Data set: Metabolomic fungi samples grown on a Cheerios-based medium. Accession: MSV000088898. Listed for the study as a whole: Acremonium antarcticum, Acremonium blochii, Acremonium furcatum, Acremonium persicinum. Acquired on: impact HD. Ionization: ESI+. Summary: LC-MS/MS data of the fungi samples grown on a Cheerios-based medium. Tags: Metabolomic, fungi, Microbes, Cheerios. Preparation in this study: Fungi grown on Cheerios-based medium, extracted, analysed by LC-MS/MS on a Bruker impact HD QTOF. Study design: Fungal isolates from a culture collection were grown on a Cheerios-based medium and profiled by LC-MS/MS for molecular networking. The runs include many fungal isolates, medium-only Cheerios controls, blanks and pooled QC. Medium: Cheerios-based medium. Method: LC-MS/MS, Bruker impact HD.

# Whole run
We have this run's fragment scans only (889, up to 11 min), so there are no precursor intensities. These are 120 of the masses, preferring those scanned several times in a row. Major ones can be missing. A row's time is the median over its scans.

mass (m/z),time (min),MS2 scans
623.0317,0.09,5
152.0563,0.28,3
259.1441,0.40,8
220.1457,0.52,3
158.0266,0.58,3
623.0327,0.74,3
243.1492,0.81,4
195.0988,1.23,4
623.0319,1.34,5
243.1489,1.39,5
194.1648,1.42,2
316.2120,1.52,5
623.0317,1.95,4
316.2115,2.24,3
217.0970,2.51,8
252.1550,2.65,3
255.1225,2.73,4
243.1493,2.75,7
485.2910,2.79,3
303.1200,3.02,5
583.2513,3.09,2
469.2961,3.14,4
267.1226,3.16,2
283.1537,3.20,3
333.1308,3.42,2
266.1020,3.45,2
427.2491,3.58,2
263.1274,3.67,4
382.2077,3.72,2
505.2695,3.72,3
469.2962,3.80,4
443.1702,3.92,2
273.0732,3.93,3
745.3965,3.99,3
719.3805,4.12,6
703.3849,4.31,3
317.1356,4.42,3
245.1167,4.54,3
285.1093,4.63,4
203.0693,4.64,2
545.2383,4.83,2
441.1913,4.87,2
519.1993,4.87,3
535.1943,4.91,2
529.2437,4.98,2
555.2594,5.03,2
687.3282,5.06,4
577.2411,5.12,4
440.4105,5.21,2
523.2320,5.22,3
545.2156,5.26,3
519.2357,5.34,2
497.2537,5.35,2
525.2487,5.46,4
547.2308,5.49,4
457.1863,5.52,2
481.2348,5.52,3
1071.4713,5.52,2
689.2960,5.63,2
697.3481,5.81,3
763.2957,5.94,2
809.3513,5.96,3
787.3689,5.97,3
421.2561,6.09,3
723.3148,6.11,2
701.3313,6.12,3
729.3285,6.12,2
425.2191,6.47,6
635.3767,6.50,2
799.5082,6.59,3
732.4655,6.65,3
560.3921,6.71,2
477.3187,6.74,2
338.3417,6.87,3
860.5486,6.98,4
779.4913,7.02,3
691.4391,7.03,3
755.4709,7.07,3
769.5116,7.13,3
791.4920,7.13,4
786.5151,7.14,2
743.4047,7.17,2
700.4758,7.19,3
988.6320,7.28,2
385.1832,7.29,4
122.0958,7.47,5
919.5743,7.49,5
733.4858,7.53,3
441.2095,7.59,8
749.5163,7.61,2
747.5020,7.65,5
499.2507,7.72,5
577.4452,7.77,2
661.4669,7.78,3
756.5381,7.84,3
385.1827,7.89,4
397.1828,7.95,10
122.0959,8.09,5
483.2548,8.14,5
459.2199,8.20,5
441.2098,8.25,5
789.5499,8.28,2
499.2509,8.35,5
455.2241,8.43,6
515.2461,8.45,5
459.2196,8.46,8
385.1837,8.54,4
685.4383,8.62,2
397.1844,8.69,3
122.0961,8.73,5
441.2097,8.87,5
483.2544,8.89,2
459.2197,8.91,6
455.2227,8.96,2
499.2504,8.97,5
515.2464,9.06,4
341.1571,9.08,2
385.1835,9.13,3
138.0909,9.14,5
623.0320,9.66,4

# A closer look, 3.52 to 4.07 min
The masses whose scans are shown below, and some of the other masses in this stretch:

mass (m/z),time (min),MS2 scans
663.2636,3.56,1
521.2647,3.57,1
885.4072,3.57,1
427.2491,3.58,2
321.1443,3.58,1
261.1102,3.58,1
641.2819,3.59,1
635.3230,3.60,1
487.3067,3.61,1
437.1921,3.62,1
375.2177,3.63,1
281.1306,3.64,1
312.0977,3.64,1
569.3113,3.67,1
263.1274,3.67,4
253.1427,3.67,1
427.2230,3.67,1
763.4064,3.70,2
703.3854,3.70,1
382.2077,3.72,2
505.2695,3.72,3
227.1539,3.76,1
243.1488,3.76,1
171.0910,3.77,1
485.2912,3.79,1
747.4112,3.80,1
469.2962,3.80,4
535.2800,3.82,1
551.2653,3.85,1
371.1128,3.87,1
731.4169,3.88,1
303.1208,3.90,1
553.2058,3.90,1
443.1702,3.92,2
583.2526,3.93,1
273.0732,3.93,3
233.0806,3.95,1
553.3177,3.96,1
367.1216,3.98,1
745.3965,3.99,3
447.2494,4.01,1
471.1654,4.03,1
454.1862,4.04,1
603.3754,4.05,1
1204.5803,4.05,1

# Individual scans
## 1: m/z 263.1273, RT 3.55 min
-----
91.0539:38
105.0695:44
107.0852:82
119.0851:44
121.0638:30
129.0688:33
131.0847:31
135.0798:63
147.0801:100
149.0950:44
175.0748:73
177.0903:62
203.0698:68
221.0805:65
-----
C15H19O4+; most likely C15H18O4 as [M+H]+. No structure assigned.
Structure candidates for C15H18O4 [M+H]+, most likely first:
- CC=CC(=O)C1C(=O)OC(C)(C=CC=CCC)C1=O 0.14
- Cyclogregatin, CCC=CC=CC1(C)OC2=C(C(=O)CC(C)O2)C1=O 0.10
- other 0.76
Assigned peaks:
- 91.0539 C7H7+ (C8H12O4 lost)
- 105.0695 C8H9+ (C7H10O4 lost)
- 107.0852 C8H11+ (C7H8O4 lost)
- 119.0851 C9H11+ (C6H8O4 lost)
- 121.0638 C8H9O+ (C7H10O3 lost)
- 129.0688 C10H9+ (C5H10O4 lost)
- 131.0847 C10H11+ (C5H8O4 lost)
- 135.0798 C9H11O+ (C6H8O3 lost)
- 147.0801 C10H11O+ (C5H8O3 lost)
- 149.0950 C10H13O+ (C5H6O3 lost)
- 175.0748 C11H11O2+ (C4H8O2 lost)
- 177.0903 C11H13O2+ (C4H6O2 lost)
- 203.0698 C12H11O3+ (C3H8O lost)
- 221.0805 C12H13O4+ (C3H6 lost)

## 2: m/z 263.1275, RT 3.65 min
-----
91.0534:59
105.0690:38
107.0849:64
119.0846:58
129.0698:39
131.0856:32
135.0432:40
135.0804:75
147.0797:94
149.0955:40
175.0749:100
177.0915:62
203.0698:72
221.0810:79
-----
Ion formula C15H19O4+; adduct and structure open.
Assigned peaks:
- 91.0534 C7H7+ (C8H12O4 lost)
- 105.0690 C8H9+ (C7H10O4 lost)
- 107.0849 C8H11+ (C7H8O4 lost)
- 119.0846 C9H11+ (C6H8O4 lost)
- 129.0698 C10H9+ (C5H10O4 lost)
- 131.0856 C10H11+ (C5H8O4 lost)
- 135.0432 C8H7O2+ (C7H12O2 lost)
- 135.0804 C9H11O+ (C6H8O3 lost)
- 147.0797 C10H11O+ (C5H8O3 lost)
- 149.0955 C10H13O+ (C5H6O3 lost)
- 175.0749 C11H11O2+ (C4H8O2 lost)
- 177.0915 C11H13O2+ (C4H6O2 lost)
- 203.0698 C12H11O3+ (C3H8O lost)
- 221.0810 C12H13O4+ (C3H6 lost)

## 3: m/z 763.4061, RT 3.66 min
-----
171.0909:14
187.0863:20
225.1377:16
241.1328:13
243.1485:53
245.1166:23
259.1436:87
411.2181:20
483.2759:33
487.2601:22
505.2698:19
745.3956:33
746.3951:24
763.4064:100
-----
Losses from the precursor: H2O to 745.3956. By mass alone: 171.0909 C11H11N2+. No confident formula. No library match.

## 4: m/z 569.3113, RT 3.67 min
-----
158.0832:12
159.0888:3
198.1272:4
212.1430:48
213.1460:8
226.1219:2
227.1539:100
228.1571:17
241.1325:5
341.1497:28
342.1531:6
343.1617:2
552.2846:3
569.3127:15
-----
Tentative composition C34H41N4O4+.
Structure candidates for C34H40N4O4 [M+H]+, most likely first:
- CN1CCCC1c1cncc(C#CC(C)(C)OC(=O)C=CC(=O)OC(C)(C)C#Cc2cncc(C3CCCN3C)c2)c1 0.14
- Cc1cc2c(cc1C)CC(CC1CN(OC(=O)C=CC(=O)ON3C=NC(CC4Cc5cc(C)c(C)cc5C4)C3)C=N1)C2 0.11
- CNC(=O)C(Cc1ccc2ccccc2c1)N(CCC(=O)OC)C(=O)C(CC(C)C)NCc1cnc2ccccc2c1 0.06
- other 0.69
Assigned peaks:
- 158.0832 C10H10N2+•
- 212.1430 C15H18N+
- 227.1539 C15H19N2+
- 241.1325 C15H17N2O+
- 341.1497 C19H21N2O4+
- 569.3127 C34H41N4O4+ (precursor)

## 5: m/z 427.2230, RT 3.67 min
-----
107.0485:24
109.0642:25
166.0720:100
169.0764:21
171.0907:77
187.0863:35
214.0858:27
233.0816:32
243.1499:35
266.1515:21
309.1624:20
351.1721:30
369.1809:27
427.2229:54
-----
By mass alone: 171.0907 C11H11N2+. No confident formula. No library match.

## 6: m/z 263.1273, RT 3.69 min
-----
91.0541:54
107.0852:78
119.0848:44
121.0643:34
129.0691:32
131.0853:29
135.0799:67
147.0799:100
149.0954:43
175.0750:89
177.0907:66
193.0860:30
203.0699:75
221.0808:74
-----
C15H19O4+; most likely C15H18O4 as [M+H]+. No structure assigned.
Structure candidates for C15H18O4 [M+H]+, most likely first:
- CC=CC(=O)C1C(=O)OC(C)(C=CC=CCC)C1=O 0.14
- Cyclogregatin, CCC=CC=CC1(C)OC2=C(C(=O)CC(C)O2)C1=O 0.10
- other 0.76
Assigned peaks:
- 91.0541 C7H7+ (C8H12O4 lost)
- 107.0852 C8H11+ (C7H8O4 lost)
- 119.0848 C9H11+ (C6H8O4 lost)
- 121.0643 C8H9O+ (C7H10O3 lost)
- 129.0691 C10H9+ (C5H10O4 lost)
- 131.0853 C10H11+ (C5H8O4 lost)
- 135.0799 C9H11O+ (C6H8O3 lost)
- 147.0799 C10H11O+ (C5H8O3 lost)
- 149.0954 C10H13O+ (C5H6O3 lost)
- 175.0750 C11H11O2+ (C4H8O2 lost)
- 177.0907 C11H13O2+ (C4H6O2 lost)
- 193.0860 C11H13O3+ (C4H6O lost)
- 203.0699 C12H11O3+ (C3H8O lost)
- 221.0808 C12H13O4+ (C3H6 lost)

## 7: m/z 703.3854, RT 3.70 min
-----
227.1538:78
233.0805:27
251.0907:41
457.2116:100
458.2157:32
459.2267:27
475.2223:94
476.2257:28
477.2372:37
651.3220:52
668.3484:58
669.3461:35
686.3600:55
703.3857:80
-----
Losses from the precursor: NH3 to 686.3600, H2O + NH3 to 668.3484. No confident formula. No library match.

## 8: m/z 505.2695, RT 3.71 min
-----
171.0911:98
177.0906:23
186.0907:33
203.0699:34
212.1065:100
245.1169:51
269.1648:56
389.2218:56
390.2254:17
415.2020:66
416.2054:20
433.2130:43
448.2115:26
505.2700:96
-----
By mass alone: 171.0911 C11H11N2+. Formula candidates: C22H41N4O7S+ 0.10. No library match.

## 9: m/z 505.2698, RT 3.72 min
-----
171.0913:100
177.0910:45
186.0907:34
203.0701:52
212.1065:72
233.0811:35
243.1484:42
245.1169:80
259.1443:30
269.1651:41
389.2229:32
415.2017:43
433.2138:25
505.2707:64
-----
By mass alone: 171.0913 C11H11N2+. Formula candidates: C30H37N2O5+ 0.49. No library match.

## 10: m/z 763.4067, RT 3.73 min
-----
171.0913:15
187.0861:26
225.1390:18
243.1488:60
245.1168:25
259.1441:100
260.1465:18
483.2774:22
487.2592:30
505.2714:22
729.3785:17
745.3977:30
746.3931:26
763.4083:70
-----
Losses from the precursor: H2O to 745.3977. By mass alone: 171.0913 C11H11N2+. No confident formula. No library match.

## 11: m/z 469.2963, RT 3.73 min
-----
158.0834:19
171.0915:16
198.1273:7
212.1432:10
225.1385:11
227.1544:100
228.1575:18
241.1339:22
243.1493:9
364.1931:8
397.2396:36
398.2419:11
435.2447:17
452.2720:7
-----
C30H37N4O+; most likely C30H36N4O as [M+H]+. No structure assigned.
Assigned peaks:
- 158.0834 C10H10N2+•
- 171.0915 C11H11N2+
- 198.1273 C14H16N+
- 212.1432 C15H18N+
- 225.1385 C15H17N2+
- 227.1544 C15H19N2+
- 241.1339 C15H17N2O+
- 243.1493 C15H19N2O+

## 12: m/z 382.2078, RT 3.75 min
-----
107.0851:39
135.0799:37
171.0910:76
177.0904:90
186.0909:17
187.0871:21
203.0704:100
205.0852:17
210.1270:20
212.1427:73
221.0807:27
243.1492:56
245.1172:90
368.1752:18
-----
By mass alone: 171.0910 C11H11N2+, 107.0851 C8H11+. Formula candidates: C17H28N5O5+ 0.11. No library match.

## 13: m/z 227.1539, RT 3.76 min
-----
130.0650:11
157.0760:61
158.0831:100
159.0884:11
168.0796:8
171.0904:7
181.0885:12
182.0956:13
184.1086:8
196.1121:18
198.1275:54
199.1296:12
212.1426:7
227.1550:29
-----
Ion formula C15H19N2+; adduct and structure open.
Assigned peaks:
- 130.0650 C9H8N+ (C6H11N lost)
- 157.0760 C10H9N2+ (C5H10 lost)
- 158.0831 C10H10N2+•
- 168.0796 C12H10N+ (C3H9N lost)
- 171.0904 C11H11N2+ (C4H8 lost)
- 181.0885 C13H11N+•
- 182.0956 C13H12N+ (C2H7N lost)
- 196.1121 C14H14N+ (CH5N lost)
- 198.1275 C14H16N+ (CH3N lost)
- 227.1550 C15H19N2+ (precursor)

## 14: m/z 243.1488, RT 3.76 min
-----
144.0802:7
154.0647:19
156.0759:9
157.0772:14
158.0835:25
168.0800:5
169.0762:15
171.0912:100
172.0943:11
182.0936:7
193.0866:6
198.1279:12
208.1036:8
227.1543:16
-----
Ion formula C15H19N2O+; adduct and structure open.
Assigned peaks:
- 144.0802 C10H10N+ (C5H9NO lost)
- 154.0647 C11H8N+ (C4H11NO lost)
- 158.0835 C10H10N2+•
- 168.0800 C12H10N+ (C3H9NO lost)
- 169.0762 C11H9N2+ (C4H10O lost)
- 171.0912 C11H11N2+ (C4H8O lost)
- 198.1279 C14H16N+ (CH3NO lost)

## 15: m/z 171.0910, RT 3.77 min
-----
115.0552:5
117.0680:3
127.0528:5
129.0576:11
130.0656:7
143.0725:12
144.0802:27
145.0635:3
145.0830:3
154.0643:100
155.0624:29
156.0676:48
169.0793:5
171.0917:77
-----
C11H11N2+; most likely C11H10N2 as [M+H]+. No structure assigned.
Structure candidates for C11H10N2 [M+H]+, most likely first:
- 2,5-dihydro-1H-pyrido[4,3-b]indole, C1=Cc2[nH]c3ccccc3c2CN1 0.06
- 3,9-dihydro-2H-pyrido[3,4-b]indole, C1=c2[nH]c3ccccc3c2=CCN1 0.05
- other 0.89
Assigned peaks:
- 129.0576 C9H7N+•
- 130.0656 C9H8N+ (C2H3N lost)
- 143.0725 C10H9N+•
- 144.0802 C10H10N+ (HCN lost)
- 154.0643 C11H8N+ (NH3 lost)
- 156.0676 C10H8N2+•
- 171.0917 C11H11N2+ (precursor)

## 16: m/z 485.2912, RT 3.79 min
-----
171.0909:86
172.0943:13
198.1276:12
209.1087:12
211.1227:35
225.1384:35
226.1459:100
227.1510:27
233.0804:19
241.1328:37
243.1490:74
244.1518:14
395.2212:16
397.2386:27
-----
Tentative composition C30H37N4O2+.
Assigned peaks:
- 171.0909 C11H11N2+
- 198.1276 C14H16N+
- 211.1227 C14H15N2+
- 225.1384 C15H17N2+
- 226.1459 C15H18N2+•
- 233.0804 C14H9N4+
- 241.1328 C15H17N2O+
- 243.1490 C15H19N2O+
- 395.2212 C26H27N4+ (C4H10O2 lost)
- 397.2386 C26H29N4+ (C4H8O2 lost)

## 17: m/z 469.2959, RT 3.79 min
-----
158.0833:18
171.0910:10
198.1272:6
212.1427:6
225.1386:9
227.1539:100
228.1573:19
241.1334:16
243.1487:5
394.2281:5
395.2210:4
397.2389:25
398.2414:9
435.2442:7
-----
C30H37N4O+; most likely C30H36N4O as [M+H]+. No structure assigned.
Assigned peaks:
- 158.0833 C10H10N2+•
- 171.0910 C11H11N2+
- 198.1272 C14H16N+
- 212.1427 C15H18N+
- 225.1386 C15H17N2+
- 227.1539 C15H19N2+
- 241.1334 C15H17N2O+
- 243.1487 C15H19N2O+
- 395.2210 C26H27N4+ (C4H10O lost)
- 397.2389 C26H29N4+ (C4H8O lost)

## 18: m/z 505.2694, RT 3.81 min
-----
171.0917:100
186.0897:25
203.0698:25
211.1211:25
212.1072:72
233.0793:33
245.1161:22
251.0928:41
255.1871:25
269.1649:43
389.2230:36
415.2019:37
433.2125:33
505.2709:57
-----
Formula candidates: C22H41N4O7S+ 0.12. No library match.

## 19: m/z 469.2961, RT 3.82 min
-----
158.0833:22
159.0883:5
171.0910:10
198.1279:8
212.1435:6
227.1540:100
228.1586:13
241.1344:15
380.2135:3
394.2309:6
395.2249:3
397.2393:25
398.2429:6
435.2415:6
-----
C30H37N4O+; most likely C30H36N4O as [M+H]+. No structure assigned.
Assigned peaks:
- 158.0833 C10H10N2+•
- 171.0910 C11H11N2+
- 198.1279 C14H16N+
- 212.1435 C15H18N+
- 227.1540 C15H19N2+

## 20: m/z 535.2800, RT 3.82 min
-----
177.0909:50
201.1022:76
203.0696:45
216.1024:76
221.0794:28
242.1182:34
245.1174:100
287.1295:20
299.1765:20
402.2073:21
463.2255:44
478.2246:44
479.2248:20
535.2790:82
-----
Formula candidates: C31H39N2O6+ 0.12. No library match.

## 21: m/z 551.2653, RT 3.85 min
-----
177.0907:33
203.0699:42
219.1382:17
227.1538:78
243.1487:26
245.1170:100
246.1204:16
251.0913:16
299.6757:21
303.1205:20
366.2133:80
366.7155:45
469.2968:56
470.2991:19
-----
No confident formula. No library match.

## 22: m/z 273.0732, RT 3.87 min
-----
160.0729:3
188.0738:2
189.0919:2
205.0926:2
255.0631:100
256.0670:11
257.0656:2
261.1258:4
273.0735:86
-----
Losses from the precursor: H2O to 255.0631. Formula candidates: C8H18O8P+ 0.76; C13H14NaO5+ 0.10; C13H12F3O3+ 0.09. Top candidate: [M+H]+ of C8H17O8P. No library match.

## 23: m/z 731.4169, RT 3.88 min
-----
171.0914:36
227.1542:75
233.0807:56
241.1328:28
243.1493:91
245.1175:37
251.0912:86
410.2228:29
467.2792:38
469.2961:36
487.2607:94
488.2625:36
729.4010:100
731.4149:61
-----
By mass alone: 171.0914 C11H11N2+. No confident formula. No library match.

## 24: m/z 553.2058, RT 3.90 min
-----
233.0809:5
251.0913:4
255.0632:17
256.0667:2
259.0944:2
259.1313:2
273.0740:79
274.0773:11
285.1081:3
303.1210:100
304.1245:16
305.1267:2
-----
Tentative composition C28H34NaO10+. This ion alone may not settle the call.
Assigned peaks:
- 233.0809 C13H13O4+

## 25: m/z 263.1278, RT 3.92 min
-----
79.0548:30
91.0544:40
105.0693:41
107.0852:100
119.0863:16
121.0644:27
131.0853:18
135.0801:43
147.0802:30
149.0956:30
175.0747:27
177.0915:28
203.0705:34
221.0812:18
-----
C15H19O4+; most likely C15H18O4 as [M+H]+. No structure assigned.
Assigned peaks:
- 79.0548 C6H7+ (C9H12O4 lost)
- 91.0544 C7H7+ (C8H12O4 lost)
- 105.0693 C8H9+ (C7H10O4 lost)
- 107.0852 C8H11+ (C7H8O4 lost)
- 121.0644 C8H9O+ (C7H10O3 lost)
- 131.0853 C10H11+ (C5H8O4 lost)
- 135.0801 C9H11O+ (C6H8O3 lost)
- 147.0802 C10H11O+ (C5H8O3 lost)
- 149.0956 C10H13O+ (C5H6O3 lost)
- 175.0747 C11H11O2+ (C4H8O2 lost)
- 177.0915 C11H13O2+ (C4H6O2 lost)
- 203.0705 C12H11O3+ (C3H8O lost)
- 221.0812 C12H13O4+ (C3H6 lost)

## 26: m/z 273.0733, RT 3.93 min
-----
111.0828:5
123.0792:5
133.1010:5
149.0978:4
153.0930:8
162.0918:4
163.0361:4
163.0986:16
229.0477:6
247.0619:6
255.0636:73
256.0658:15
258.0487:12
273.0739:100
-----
Ion formula C13H14NaO5+; adduct and structure open. This scan alone may not settle the call.

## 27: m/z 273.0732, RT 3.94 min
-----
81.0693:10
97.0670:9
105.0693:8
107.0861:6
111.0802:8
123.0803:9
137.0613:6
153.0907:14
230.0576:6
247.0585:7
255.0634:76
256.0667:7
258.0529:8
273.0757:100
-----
Losses from the precursor: H2O to 255.0634. Formula candidates: C13H14NaO5+ 0.51; C10H18KO6+ 0.08. Top candidate: [M+Na]+ of C13H14O5. Assuming C13H14NaO5+: fragments: 255.0634 C13H12NaO4+, 153.0907 C9H13O2+, 123.0803 C8H11O+, 111.0802 C7H11O+, 107.0861 C8H11+, 105.0693 C8H9+, 81.0693 C6H9+. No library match.

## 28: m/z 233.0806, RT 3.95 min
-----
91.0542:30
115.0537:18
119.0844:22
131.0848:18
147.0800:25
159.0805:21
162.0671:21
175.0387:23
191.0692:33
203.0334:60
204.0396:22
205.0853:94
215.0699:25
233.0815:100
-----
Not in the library, but it fragments like Citrinin (CC1=C2C(=COC(C)C2C)C(O)=C(C(=O)O)C1=O) offset by -18.0106 = -H2O. (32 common, 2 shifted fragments) That gives C13H13O4+. The link is tentative.
Assigned peaks:
- 91.0542 C7H7+ (C6H6O4 lost)
- 115.0537 C9H7+ (C4H6O4 lost)
- 119.0844 C9H11+ (C4H2O4 lost)
- 131.0848 C10H11+ (C3H2O4 lost)
- 147.0800 C10H11O+ (C3H2O3 lost)
- 159.0805 C11H11O+ (C2H2O3 lost)
- 162.0671 C10H10O2+•
- 175.0387 C10H7O3+ (C3H6O lost)
- 191.0692 C11H11O3+ (C2H2O lost)
- 203.0334 C11H7O4+ (C2H6 lost)
- 205.0853 C12H13O3+ (CO lost)
- 215.0699 C13H11O3+ (H2O lost)
- 233.0815 C13H13O4+ (precursor)

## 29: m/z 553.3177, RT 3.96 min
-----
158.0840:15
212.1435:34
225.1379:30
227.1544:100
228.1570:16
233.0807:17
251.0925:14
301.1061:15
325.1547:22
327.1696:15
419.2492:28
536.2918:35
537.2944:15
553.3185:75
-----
Losses from the precursor: NH3 to 536.2918. Formula candidates: C34H41N4O3+ 0.20. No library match.

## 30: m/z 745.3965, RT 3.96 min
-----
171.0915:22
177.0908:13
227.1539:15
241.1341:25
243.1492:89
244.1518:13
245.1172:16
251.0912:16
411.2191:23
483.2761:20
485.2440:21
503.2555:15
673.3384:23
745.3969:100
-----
By mass alone: 171.0915 C11H11N2+. Formula candidates: C33H57N6O13+ 0.19. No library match.

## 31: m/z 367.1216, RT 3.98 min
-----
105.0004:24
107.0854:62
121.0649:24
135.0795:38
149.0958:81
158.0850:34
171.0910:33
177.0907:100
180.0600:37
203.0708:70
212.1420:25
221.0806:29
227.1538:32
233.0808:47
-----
By mass alone: 171.0910 C11H11N2+, 149.0958 C10H13O+, 121.0649 C8H9O+, 107.0854 C8H11+. Formula candidates: C19H19N4O2S+ 0.29. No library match.

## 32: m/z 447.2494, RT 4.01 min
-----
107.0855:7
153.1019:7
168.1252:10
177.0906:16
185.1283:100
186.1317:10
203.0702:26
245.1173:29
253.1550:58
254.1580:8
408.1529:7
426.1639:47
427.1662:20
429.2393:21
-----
Losses from the precursor: H2O to 429.2393. By mass alone: 107.0855 C8H11+. No confident formula. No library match.

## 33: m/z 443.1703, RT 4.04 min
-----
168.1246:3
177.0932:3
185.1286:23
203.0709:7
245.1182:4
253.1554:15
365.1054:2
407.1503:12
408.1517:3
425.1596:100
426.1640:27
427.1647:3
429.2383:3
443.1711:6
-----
Tentative composition C24H27O8+. This scan alone may not settle the call.
Assigned peaks:
- 203.0709 C12H11O3+
- 425.1596 C24H25O7+ (H2O lost)
- 443.1711 C24H27O8+ (precursor)

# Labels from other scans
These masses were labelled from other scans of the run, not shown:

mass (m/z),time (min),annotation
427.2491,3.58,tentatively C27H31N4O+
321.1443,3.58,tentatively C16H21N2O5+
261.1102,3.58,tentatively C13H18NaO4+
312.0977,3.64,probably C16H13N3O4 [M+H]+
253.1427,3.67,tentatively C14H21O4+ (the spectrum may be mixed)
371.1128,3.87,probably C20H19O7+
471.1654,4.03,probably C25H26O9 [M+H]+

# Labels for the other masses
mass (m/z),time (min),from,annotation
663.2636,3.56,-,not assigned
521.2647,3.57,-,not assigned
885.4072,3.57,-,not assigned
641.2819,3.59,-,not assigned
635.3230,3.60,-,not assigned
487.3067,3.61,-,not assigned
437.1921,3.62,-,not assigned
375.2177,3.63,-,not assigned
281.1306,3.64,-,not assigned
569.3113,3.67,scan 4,tentatively C34H41N4O4+
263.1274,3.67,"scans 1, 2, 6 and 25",probably C15H18O4 [M+H]+
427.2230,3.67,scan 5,not assigned
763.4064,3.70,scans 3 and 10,not assigned
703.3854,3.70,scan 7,not assigned
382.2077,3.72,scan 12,not assigned
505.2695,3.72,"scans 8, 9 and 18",not assigned
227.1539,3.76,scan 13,C15H19N2+
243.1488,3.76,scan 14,C15H19N2O+
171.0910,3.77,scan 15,probably C11H10N2 [M+H]+
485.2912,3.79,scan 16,tentatively C30H37N4O2+
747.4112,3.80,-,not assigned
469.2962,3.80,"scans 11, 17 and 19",probably C30H36N4O [M+H]+
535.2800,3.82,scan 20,not assigned
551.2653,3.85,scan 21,not assigned
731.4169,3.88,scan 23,not assigned
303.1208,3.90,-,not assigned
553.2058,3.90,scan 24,tentatively C28H34NaO10+
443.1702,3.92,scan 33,tentatively C24H27O8+
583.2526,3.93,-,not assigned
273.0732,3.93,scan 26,probably C13H14NaO5+
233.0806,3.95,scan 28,C13H13O4+
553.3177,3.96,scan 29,not assigned
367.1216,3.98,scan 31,not assigned
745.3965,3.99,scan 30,not assigned
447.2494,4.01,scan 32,not assigned
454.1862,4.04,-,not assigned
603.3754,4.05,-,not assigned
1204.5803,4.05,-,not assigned